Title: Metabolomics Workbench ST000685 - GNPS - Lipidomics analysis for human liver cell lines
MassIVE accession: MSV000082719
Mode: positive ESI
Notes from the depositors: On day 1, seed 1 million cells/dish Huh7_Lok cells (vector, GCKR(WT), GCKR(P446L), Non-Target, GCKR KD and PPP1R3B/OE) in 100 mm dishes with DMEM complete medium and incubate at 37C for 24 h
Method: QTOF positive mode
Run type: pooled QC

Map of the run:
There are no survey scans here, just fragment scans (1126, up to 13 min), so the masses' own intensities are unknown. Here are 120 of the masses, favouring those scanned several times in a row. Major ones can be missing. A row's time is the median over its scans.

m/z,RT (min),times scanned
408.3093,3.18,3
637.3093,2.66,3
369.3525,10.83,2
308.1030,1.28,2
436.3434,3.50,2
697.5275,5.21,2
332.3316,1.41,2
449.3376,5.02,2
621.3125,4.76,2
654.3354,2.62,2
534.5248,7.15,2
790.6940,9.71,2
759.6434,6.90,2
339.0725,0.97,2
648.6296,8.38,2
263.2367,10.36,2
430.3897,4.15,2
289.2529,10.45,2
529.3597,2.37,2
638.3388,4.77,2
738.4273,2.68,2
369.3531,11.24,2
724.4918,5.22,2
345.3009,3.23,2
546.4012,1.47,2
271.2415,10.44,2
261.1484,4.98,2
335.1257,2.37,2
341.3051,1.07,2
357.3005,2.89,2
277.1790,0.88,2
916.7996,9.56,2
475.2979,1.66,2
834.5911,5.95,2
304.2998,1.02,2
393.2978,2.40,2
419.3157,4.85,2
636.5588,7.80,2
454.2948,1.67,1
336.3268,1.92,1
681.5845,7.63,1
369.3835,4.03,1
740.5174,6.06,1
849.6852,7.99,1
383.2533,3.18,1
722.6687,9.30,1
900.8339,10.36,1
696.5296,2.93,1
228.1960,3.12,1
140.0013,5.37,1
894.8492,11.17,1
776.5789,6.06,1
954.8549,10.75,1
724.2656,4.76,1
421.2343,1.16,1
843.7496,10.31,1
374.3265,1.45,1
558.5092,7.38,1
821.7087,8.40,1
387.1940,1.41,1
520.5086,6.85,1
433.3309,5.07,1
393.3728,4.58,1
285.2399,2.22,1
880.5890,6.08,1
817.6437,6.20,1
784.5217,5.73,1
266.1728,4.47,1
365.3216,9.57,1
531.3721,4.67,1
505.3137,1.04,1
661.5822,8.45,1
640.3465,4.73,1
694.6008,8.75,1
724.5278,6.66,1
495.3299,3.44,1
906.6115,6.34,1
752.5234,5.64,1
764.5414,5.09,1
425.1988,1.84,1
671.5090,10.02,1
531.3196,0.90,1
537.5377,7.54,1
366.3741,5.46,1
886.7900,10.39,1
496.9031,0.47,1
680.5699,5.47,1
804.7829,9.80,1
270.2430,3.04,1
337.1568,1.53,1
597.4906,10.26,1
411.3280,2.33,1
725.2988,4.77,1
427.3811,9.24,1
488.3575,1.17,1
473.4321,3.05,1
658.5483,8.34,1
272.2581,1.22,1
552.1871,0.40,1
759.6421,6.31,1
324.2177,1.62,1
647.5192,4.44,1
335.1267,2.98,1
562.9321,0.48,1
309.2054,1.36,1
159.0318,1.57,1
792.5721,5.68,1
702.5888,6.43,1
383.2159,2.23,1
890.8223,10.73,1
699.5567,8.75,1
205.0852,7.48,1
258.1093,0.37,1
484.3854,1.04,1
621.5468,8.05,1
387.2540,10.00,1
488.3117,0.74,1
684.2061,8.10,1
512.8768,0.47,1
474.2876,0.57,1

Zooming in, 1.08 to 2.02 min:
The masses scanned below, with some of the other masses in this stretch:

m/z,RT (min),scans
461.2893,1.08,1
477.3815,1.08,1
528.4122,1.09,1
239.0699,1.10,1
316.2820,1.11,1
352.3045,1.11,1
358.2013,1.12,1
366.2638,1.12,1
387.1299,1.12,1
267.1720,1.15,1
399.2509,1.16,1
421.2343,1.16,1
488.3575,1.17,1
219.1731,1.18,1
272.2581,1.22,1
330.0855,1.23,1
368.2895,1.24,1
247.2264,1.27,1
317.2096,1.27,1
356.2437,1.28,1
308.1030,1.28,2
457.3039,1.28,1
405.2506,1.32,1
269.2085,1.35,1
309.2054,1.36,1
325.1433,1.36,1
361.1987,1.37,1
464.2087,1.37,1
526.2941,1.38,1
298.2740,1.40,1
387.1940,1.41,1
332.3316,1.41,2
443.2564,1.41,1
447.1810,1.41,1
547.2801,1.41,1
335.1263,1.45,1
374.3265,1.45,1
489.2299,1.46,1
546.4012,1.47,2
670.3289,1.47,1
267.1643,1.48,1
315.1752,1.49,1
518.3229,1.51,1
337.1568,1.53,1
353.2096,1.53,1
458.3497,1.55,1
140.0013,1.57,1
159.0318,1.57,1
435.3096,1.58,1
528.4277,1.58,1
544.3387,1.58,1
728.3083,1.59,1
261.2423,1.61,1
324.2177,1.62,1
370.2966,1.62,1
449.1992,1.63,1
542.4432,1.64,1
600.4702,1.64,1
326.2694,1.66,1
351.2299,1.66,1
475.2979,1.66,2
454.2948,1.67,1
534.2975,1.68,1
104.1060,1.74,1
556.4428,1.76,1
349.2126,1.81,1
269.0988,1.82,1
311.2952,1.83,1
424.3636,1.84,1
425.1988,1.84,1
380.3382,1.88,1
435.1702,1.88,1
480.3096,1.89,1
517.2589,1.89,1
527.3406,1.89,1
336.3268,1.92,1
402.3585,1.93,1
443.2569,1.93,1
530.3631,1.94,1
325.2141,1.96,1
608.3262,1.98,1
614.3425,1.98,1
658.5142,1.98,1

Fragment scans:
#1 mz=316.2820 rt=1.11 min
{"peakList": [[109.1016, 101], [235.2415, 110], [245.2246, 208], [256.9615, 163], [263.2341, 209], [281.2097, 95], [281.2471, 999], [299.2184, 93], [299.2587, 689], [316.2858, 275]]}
Likely formula C18H34O3 ([M+NH4]+, ion C18H38NO3+). Estimated probability 0.94.
Candidates for C18H34O3 [M+NH4]+, with the chance of each: 10-Oxooctadecanoic acid, CCCCCCCCC(=O)CCCCCCCCC(=O)O, p=0.19; FA 18:1+1O, CCCCCCCCC1OC1CCCCCCCC(=O)O, p=0.13; 9-Oxooctadecanoic acid, CCCCCCCCCC(=O)CCCCCCCC(=O)O, p=0.10; 8-oxo-octadecanoic acid, CCCCCCCCCCC(=O)CCCCCCC(=O)O, p=0.03; 12-Oxooctadecanoic acid, CCCCCCC(=O)CCCCCCCCCCC(=O)O, p=0.03; none of these, p=0.52
Assigned peaks: m/z 109.1016 C8H13+; m/z 235.2415 C17H31+; m/z 245.2246 C18H29+; m/z 263.2341 C18H31O+ loss of 2 H2O + NH3; m/z 281.2471 C18H33O2+ loss of H2O + NH3; m/z 299.2587 C18H35O3+ loss of NH3; m/z 316.2858 C18H38NO3+ precursor

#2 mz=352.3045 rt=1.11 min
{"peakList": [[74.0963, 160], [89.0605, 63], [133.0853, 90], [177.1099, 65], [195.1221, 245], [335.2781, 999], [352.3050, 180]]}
Likely formula C18H38O5 ([M+NH4]+, ion C18H42NO5+). Estimated probability 0.91. Likely class: Organooxygen compounds.
Candidates for C18H38O5 [M+NH4]+, with the chance of each: 2-[2-[2-(2-decoxyethoxy)ethoxy]ethoxy]ethanol, CCCCCCCCCCOCCOCCOCCOCCO, p=0.49; 2-[2-[2-[2-(8-methylnonoxy)ethoxy]ethoxy]ethoxy]ethanol, CC(C)CCCCCCCOCCOCCOCCOCCO, p=0.04; none of these, p=0.47
Assigned peaks: m/z 195.1221 C8H19O5+; m/z 335.2781 C18H39O5+ loss of NH3; m/z 352.3050 C18H42NO5+ precursor

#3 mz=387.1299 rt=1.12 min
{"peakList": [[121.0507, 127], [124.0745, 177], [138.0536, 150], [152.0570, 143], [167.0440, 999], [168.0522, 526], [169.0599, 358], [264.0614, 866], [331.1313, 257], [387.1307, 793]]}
Likely formula C18H18N4O6 ([M+H]+, ion C18H19N4O6+). Estimated probability 0.92.
Candidates for C18H18N4O6 [M+H]+, with the chance of each: COc1cc([N+](=O)[O-])ccc1N=NC(C(C)=O)C(=O)Nc1ccccc1OC, p=0.49; COc1ccc(N=NC(C(C)=O)C(=O)Nc2ccccc2OC)c([N+](=O)[O-])c1, p=0.18; none of these, p=0.33
Assigned peaks: m/z 124.0745 C7H10NO+; m/z 138.0536 C7H8NO2+; m/z 167.0440 C7H7N2O3+; m/z 169.0599 C7H9N2O3+; m/z 264.0614 C11H10N3O5+; m/z 387.1307 C18H19N4O6+ precursor

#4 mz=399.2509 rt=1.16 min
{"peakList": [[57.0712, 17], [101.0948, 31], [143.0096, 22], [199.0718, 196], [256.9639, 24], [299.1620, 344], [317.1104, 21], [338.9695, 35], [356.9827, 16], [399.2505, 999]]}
[M+H]+, C18H39O7P, CCCCOCCOP(=O)(OCCOCCCC)OCCOCCCC, Tri(butoxyethyl)phosphate [level 2] Ambiguous: CCCCOC(C)OP(=O)(OC(C)OCCCC)OC(C)OCCCC fits too.
Assigned peaks: m/z 57.0712 C4H9+; m/z 101.0948 C6H13O+; m/z 143.0096 C2H8O5P+; m/z 199.0718 C6H16O5P+; m/z 299.1620 C12H28O6P+; m/z 399.2505 C18H40O7P+ precursor

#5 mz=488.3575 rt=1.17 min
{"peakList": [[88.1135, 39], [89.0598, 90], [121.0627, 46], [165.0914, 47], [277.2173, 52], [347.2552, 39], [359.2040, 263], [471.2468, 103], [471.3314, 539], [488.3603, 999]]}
[M+NH4]+ of C26H46O7, probably CC(C)(C)CC(C)(C)c1ccc(OCCOCCOCCOCCOCCOCCO)cc1. Estimated probability 0.76. Likely class: Benzene and substituted derivatives.
Candidates for C26H46O7 [M+NH4]+, with the chance of each: CC(C)(C)CC(C)(C)c1ccc(OCCOCCOCCOCCOCCOCCO)cc1, p=0.76; none of these, p=0.24
Assigned peaks: m/z 165.0914 C10H13O2+; m/z 359.2040 C18H31O7+ (*c1ccc(OCCOCCOCCOCCOCCOCCO)cc1); m/z 471.3314 C26H47O7+ loss of NH3; m/z 488.3603 C26H50NO7+ precursor

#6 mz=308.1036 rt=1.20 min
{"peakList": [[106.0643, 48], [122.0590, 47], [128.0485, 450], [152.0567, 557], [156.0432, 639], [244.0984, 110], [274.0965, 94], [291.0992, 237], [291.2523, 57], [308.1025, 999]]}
[M+H]+ of C17H13N3O3, probably Toluidine red, Cc1ccc(N=Nc2c(O)ccc3ccccc23)c([N+](=O)[O-])c1. Estimated probability 0.72.
Candidates for C17H13N3O3 [M+H]+, with the chance of each: Toluidine red, Cc1ccc(N=Nc2c(O)ccc3ccccc23)c([N+](=O)[O-])c1, p=0.72; 1-[(2-methyl-4-nitrophenyl)diazenyl]naphthalen-2-ol, Cc1cc([N+](=O)[O-])ccc1N=Nc1c(O)ccc2ccccc12, p=0.04; 1-[(3-methyl-4-nitrophenyl)diazenyl]naphthalen-2-ol, Cc1cc(N=Nc2c(O)ccc3ccccc23)ccc1[N+](=O)[O-], p=0.04; 1-[(4-methyl-3-nitrophenyl)diazenyl]naphthalen-2-ol, Cc1ccc(N=Nc2c(O)ccc3ccccc23)cc1[N+](=O)[O-], p=0.03; none of these, p=0.17
Assigned peaks: m/z 106.0643 C7H8N+; m/z 122.0590 C7H8NO+; m/z 128.0485 C9H6N+; m/z 156.0432 C10H6NO+; m/z 308.1025 C17H14N3O3+ precursor

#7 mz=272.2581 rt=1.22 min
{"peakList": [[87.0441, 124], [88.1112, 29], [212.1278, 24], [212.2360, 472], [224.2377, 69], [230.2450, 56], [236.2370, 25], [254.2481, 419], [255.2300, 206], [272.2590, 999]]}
Likely formula C16H33NO2 ([M+H]+, ion C16H34NO2+). Estimated probability 0.93.
Candidates for C16H33NO2 [M+H]+, with the chance of each: CCCCCCCCCCCCNCCOC(C)=O (in silico), p=0.13; none of these, p=0.87
Assigned peaks: m/z 87.0441 C4H7O2+; m/z 88.1112 C5H14N+; m/z 212.2360 C14H30N+ loss of C2H4O2; m/z 224.2377 C15H30N+ loss of CH4O2; m/z 230.2450 C14H32NO+ loss of C2H2O; m/z 236.2370 C16H30N+ loss of 2 H2O; m/z 254.2481 C16H32NO+ loss of H2O; m/z 255.2300 C16H31O2+ loss of NH3; m/z 272.2590 C16H34NO2+ precursor

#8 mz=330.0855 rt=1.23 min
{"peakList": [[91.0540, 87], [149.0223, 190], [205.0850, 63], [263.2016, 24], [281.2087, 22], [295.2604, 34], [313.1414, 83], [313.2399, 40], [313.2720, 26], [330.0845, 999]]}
Appears at about the same time as scan 6, and together they fit one molecule, C17H13N3O3, as [M+H]+ there and [M+Na]+ here. That would make the ion C17H13N3NaO3+.

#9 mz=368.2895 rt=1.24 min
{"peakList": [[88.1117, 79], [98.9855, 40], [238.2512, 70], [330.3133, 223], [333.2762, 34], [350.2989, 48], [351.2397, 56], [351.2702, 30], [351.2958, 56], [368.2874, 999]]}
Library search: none. No confident formula. Small ions: 88.1117 C5H14N+.

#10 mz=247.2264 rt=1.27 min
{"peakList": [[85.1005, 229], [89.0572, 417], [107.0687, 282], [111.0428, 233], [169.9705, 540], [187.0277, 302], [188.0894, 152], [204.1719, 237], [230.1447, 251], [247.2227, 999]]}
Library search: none. No confident formula. Small ions: 107.0687 C4H11O3+, 85.1005 C6H13+.

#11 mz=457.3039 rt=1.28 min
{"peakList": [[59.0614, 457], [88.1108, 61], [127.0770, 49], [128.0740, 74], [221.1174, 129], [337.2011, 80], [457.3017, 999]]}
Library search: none. No confident formula. Small ions: 88.1108 C5H14N+, 59.0614 C2H7N2+.

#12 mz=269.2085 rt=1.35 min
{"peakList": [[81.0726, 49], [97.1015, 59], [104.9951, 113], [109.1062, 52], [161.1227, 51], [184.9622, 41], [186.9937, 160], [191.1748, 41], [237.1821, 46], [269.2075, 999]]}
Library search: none. No confident formula. Losses from the precursor: CH4O to 237.1821.

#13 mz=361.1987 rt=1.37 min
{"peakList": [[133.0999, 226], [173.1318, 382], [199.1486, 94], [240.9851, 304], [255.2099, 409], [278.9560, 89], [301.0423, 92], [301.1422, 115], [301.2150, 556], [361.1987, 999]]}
Tentatively Piperonyl butoxide, CCCCOCCOCCOCc1cc2c(cc1CCC)OCO2 or a related isomer (C19H30O5, [M+Na]+). This ion alone may not settle the call. Estimated probability 0.53.
Assigned peaks: m/z 133.0999 C10H13+; m/z 173.1318 C13H17+; m/z 199.1486 C15H19+; m/z 301.1422 C16H22NaO4+ loss of C3H8O; m/z 361.1987 C19H30NaO5+ precursor

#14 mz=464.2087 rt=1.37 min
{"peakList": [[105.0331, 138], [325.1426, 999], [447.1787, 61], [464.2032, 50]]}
Tentative composition C27H30NO6+. Estimated probability 0.72.
Assigned peaks: m/z 105.0331 C7H5O+; m/z 325.1426 C20H21O4+; m/z 447.1787 C27H27O6+ loss of NH3; m/z 464.2032 C27H30NO6+ precursor

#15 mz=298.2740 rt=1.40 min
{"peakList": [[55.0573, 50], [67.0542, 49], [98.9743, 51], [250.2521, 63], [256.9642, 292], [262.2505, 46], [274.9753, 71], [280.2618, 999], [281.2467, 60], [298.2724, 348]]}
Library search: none. Ranked ion formulas (unconfirmed): C18H36NO2+ 0.94. The first would be C18H35NO2 as [M+H]+. Under C18H36NO2+: assigned ions: 281.2467 C18H33O2+, 280.2618 C18H34NO+, 262.2505 C18H32N+, 250.2521 C17H32N+, 67.0542 C5H7+. Losses from the precursor: H2O to 280.2618.

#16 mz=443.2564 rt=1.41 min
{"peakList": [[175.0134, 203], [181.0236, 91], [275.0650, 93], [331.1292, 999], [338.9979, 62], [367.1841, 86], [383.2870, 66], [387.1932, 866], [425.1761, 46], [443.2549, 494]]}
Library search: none. Ranked ion formulas (unconfirmed): C25H35N2O5+ 0.36. Losses from the precursor: C4H8 to 387.1932.

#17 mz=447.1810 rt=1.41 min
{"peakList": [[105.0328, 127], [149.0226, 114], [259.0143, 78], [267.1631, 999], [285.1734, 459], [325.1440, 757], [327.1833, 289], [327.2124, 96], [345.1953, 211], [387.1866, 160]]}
Tentative composition C27H27O6+. This ion alone may not settle the call.

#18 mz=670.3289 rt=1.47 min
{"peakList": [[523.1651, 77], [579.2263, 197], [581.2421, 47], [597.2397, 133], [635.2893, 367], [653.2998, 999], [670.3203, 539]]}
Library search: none. No confident formula. Losses from the precursor: NH3 to 653.2998, H2O + NH3 to 635.2893.

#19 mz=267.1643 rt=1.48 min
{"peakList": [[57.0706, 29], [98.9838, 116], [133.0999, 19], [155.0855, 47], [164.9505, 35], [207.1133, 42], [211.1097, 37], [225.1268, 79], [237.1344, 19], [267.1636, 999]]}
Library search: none. No confident formula. Small ions: 57.0706 C4H9+.

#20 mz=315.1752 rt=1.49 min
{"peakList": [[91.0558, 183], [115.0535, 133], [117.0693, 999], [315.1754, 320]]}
Tentative composition C23H23O+. Estimated probability 0.78.
Assigned peaks: m/z 115.0535 C9H7+; m/z 117.0693 C9H9+; m/z 315.1754 C23H23O+ precursor

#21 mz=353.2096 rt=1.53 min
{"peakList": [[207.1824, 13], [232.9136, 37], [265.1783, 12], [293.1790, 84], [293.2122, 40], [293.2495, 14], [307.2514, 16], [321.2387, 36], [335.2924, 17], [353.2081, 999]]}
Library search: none. No confident formula.

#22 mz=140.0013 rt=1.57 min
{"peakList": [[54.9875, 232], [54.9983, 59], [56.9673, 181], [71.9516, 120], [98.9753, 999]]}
Reads as inorganic or metal-containing ion. Estimated probability 0.80.

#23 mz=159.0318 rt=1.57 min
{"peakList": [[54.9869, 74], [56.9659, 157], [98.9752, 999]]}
Reads as inorganic or metal-containing ion. Estimated probability 0.80.

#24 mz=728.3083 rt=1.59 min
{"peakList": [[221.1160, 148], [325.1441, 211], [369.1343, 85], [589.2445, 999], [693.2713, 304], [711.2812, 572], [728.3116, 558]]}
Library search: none. Ranked ion formulas (unconfirmed): C41H46NO11+ 0.21. Losses from the precursor: NH3 to 711.2812, H2O + NH3 to 693.2713.

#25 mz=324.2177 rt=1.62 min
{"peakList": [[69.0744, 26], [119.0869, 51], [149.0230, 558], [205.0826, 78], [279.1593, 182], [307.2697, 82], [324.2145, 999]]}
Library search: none. Ranked ion formulas (unconfirmed): C18H30NO4+ 0.48. Losses from the precursor: C2H7N to 279.1593.

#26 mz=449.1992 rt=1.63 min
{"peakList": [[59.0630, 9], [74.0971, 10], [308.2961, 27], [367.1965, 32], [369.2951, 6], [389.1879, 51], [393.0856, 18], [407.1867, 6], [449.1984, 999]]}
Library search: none. No confident formula. Losses from the precursor: C2H2O to 407.1867. Small ions: 74.0971 C4H12N+.

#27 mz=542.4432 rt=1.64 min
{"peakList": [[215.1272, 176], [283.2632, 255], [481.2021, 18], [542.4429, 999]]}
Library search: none. Ranked ion formulas (unconfirmed): C31H60NO6+ 0.41.

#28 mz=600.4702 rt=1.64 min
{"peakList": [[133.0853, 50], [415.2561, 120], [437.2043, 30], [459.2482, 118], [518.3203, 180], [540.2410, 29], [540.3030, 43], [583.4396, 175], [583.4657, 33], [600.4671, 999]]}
The ion is C30H66NO10+.

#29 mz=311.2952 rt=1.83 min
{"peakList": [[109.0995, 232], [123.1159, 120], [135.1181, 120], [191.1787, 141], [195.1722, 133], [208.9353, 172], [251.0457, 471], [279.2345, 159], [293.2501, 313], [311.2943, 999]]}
Tentative composition C20H39O2+.

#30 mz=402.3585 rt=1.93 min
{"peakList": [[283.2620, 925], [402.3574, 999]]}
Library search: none. Ranked ion formulas (unconfirmed): C23H48NO4+ 0.61.

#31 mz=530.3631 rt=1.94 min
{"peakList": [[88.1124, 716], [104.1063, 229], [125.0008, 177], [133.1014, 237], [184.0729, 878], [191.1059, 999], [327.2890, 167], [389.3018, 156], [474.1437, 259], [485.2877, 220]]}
Tentative composition C28H53NO6P+. Estimated probability 0.76.
Candidates for C28H52NO6P [M+H]+, with the chance of each: 2-(8-[3]-ladderane-octanyl)-glycero-3-phosphocholine, C[N+](C)(C)CCOP(=O)([O-])OCC(CO)OCCCCCCCCC1CCC2C(C1)C1C3CCC3C21, p=0.15; CCCCCCCCCCCCCCc1ccc(OCC(O)COP(=O)([O-])OCC[N+](C)(C)C)cc1, p=0.07; none of these, p=0.78
Assigned peaks: m/z 88.1124 C5H14N+; m/z 104.1063 C5H14NO+; m/z 125.0008 C2H6O4P+; m/z 133.1014 C10H13+; m/z 184.0729 C5H15NO4P+; m/z 191.1059 C12H15O2+; m/z 327.2890 C20H39O3+; m/z 389.3018 C25H41O3+

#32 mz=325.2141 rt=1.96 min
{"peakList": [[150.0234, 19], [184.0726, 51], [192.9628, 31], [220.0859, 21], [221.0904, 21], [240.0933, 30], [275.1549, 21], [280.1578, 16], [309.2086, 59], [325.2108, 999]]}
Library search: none. No confident formula.

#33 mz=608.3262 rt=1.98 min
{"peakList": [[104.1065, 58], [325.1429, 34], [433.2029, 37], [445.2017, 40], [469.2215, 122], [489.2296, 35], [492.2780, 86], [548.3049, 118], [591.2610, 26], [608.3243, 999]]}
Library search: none. No confident formula. Losses from the precursor: C2H4O2 to 548.3049. Small ions: 104.1065 C5H14NO+. Often a marker: 104.1065 (choline); isomers are possible.

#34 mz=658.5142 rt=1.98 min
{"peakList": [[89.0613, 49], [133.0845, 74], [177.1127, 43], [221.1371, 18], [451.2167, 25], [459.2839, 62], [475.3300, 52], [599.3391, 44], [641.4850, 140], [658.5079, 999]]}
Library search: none. No confident formula. Losses from the precursor: NH3 to 641.4850.

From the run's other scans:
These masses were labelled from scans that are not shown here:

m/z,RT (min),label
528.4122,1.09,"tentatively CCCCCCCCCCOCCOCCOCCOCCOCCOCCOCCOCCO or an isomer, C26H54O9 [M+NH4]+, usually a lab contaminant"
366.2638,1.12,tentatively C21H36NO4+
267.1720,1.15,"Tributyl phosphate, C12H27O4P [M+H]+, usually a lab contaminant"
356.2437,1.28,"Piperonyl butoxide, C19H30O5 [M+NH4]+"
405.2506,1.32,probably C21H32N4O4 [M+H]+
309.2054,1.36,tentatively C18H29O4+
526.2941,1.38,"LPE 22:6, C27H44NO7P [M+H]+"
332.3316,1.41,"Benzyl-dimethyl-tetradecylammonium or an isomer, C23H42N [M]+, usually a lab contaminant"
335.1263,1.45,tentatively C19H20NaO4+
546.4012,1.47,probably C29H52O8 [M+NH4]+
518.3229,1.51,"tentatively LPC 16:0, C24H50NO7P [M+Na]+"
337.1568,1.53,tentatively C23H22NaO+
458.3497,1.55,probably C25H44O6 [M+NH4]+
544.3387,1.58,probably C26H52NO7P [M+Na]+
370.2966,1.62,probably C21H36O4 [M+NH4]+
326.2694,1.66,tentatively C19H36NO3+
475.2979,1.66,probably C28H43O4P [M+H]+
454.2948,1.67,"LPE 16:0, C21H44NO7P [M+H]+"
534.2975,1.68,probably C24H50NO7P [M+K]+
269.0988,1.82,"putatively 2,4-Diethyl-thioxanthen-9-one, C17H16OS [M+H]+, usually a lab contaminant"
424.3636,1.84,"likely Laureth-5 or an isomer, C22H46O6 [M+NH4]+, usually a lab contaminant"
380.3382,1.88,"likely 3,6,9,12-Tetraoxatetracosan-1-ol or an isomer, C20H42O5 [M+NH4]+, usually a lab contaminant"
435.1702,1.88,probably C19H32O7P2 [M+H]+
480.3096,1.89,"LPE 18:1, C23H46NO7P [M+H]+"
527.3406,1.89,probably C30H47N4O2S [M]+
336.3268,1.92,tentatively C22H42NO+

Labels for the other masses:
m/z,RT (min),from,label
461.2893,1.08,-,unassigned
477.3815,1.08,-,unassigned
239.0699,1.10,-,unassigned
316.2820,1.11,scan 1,probably C18H34O3 [M+NH4]+
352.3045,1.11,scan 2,"probably C18H38O5 [M+NH4]+, in a PEG-type series, so probably a contaminant"
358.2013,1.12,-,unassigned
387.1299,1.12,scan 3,probably C18H18N4O6 [M+H]+
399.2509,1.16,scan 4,"putatively Tri(butoxyethyl)phosphate or an isomer, C18H39O7P [M+H]+, usually a lab contaminant"
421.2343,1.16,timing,"probably [M+Na]+ of the molecule that gives 399.2509 (putatively Tri(butoxyethyl)phosphate or an isomer), usually a lab contaminant"
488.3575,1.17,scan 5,"likely CC(C)(C)CC(C)(C)c1ccc(OCCOCCOCCOCCOCCOCCO)cc1, C26H46O7 [M+NH4]+, usually a lab contaminant"
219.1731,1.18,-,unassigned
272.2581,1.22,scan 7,probably C16H33NO2 [M+H]+
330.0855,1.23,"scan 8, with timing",probably [M+Na]+ of the molecule that gives 308.1030 (likely Toluidine red)
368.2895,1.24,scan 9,unassigned
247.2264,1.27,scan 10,unassigned
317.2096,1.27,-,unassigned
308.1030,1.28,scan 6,"likely Toluidine red, C17H13N3O3 [M+H]+"
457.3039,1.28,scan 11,unassigned
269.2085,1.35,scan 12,unassigned
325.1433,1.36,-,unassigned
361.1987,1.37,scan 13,"tentatively Piperonyl butoxide or an isomer, C19H30O5 [M+Na]+"
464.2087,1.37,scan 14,tentatively C27H30NO6+
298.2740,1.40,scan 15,unassigned
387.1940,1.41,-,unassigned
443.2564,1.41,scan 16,unassigned
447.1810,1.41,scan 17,tentatively C27H27O6+
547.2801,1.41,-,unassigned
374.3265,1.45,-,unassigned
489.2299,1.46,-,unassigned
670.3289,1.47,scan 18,unassigned
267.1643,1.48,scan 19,unassigned
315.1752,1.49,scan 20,tentatively C23H23O+
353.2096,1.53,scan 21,unassigned
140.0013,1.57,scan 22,probably an inorganic or metal-containing ion
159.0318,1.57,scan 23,probably an inorganic or metal-containing ion
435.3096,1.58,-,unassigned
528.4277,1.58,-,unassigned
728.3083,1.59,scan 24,unassigned
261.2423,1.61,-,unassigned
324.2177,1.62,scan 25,unassigned
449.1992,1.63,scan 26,unassigned
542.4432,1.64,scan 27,unassigned
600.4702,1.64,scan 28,probably C30H66NO10+
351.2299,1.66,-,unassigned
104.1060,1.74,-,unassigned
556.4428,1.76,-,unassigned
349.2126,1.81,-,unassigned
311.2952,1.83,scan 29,tentatively C20H39O2+
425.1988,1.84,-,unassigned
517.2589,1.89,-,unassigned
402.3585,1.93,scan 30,unassigned
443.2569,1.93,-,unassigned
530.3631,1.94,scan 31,tentatively C28H53NO6P+
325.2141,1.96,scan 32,unassigned
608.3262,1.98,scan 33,unassigned
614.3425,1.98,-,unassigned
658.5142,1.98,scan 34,unassigned

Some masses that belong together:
- At 1.16 min, 2 masses probably come from one molecule, putatively Tri(butoxyethyl)phosphate or an isomer (C18H39O7P), usually a lab contaminant: 399.2509 [M+H]+ and 421.2343 [M+Na]+.
- At 1.28 min, 2 masses probably come from one molecule, likely Toluidine red (C17H13N3O3): 308.1030 [M+H]+ and 330.0855 [M+Na]+.